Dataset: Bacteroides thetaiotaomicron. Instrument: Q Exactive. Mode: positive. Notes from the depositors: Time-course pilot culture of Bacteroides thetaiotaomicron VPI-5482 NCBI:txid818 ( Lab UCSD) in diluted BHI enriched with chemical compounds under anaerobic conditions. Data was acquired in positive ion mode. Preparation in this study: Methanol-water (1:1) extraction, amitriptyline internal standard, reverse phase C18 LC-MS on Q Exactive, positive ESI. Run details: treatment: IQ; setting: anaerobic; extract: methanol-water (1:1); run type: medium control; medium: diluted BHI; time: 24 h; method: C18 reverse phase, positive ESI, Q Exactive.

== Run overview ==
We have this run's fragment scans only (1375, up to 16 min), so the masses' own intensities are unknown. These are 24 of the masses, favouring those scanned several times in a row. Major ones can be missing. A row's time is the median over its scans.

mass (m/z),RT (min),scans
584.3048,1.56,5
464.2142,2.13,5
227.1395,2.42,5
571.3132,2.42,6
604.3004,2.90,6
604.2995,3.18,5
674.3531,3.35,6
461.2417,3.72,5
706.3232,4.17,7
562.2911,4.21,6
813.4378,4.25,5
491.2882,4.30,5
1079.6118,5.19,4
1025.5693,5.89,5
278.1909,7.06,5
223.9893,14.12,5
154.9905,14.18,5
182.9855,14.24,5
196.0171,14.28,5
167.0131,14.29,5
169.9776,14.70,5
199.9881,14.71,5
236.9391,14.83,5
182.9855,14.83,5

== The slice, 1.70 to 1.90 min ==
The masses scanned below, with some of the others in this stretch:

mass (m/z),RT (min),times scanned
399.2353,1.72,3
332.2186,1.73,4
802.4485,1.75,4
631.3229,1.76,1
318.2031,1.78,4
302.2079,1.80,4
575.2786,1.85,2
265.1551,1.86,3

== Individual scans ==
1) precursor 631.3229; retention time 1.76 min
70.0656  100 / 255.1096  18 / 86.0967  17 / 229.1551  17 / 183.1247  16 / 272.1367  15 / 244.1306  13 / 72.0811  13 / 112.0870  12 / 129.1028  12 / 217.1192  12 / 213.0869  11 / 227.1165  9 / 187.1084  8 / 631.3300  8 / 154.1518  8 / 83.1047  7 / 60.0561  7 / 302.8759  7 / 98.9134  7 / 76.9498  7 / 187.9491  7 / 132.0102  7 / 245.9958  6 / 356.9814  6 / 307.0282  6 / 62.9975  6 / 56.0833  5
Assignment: C26H47N8O8S+; most likely C26H46N8O8S as [M+H]+. No structure assigned. This scan alone may not settle the call. Confidence 0.82.
Peak assignments: m/z 70.0656 C4H8N+; m/z 72.0811 C4H10N+; m/z 86.0967 C5H12N+; m/z 112.0870 C5H10N3+; m/z 129.1028 C6H13N2O+; m/z 183.1247 C8H15N4O+; m/z 187.1084 C8H15N2O3+; m/z 187.9491 CH2NO8S+; m/z 213.0869 C9H13N2O4+; m/z 229.1551 C11H21N2O3+; m/z 255.1096 C10H15N4O4+; m/z 272.1367 C10H18N5O4+; m/z 631.3300 C26H47N8O8S+ (precursor)

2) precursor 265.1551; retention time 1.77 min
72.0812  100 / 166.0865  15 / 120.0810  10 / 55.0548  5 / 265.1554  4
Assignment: [M+H]+ of C14H20N2O3; probably Valylphenylalanine, CC(C)C(N)C(=O)NC(Cc1ccccc1)C(=O)O or a near isomer. Confidence 0.77.
Peak assignments: m/z 55.0548 C4H7+; m/z 72.0812 C4H10N+; m/z 120.0810 C8H10N+; m/z 166.0865 C9H12NO2+ loss of C5H9NO; m/z 265.1554 C14H21N2O3+ (precursor)

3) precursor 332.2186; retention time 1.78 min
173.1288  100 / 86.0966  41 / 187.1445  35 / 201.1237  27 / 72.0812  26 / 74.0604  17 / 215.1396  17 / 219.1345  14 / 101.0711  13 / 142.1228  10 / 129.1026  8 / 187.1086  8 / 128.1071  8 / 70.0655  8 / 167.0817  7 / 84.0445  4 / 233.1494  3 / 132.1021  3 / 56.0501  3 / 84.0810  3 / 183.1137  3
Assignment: C15H30N3O5+; most likely C15H29N3O5 as [M+H]+. No structure assigned. Confidence 1.00.
Ranked candidates for C15H29N3O5 [M+H]+: Thr-Val-Leu, CC(C)CC(NC(=O)C(NC(=O)C(N)C(C)O)C(C)C)C(=O)O (0.20); Thr-Val-Ile, CCC(C)C(NC(=O)C(NC(=O)C(N)C(C)O)C(C)C)C(=O)O (0.14); other (0.66)
Peak assignments: m/z 70.0655 C4H8N+; m/z 72.0812 C4H10N+; m/z 74.0604 C3H8NO+; m/z 86.0966 C5H12N+; m/z 101.0711 C4H9N2O+; m/z 128.1071 C7H14NO+; m/z 129.1026 C6H13N2O+; m/z 142.1228 C8H16NO+; m/z 167.0817 C8H11N2O2+; m/z 173.1288 C8H17N2O2+; m/z 187.1086 C8H15N2O3+; m/z 187.1445 C9H19N2O2+; m/z 201.1237 C9H17N2O3+; m/z 215.1396 C10H19N2O3+; m/z 219.1345 C9H19N2O4+

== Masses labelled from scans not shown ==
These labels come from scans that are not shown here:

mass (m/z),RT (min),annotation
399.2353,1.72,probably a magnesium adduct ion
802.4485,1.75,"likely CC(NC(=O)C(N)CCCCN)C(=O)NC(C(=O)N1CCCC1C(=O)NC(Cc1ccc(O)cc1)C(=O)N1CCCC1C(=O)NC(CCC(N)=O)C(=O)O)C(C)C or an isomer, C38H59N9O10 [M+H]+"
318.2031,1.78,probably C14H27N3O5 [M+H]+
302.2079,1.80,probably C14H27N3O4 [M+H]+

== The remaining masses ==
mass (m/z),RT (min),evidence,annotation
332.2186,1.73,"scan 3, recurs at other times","probably C15H29N3O5 [M+H]+ (perhaps background, or a peak's tail)"
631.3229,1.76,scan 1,probably C26H46N8O8S [M+H]+
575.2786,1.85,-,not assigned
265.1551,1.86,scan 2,"likely Valylphenylalanine or an isomer, C14H20N2O3 [M+H]+"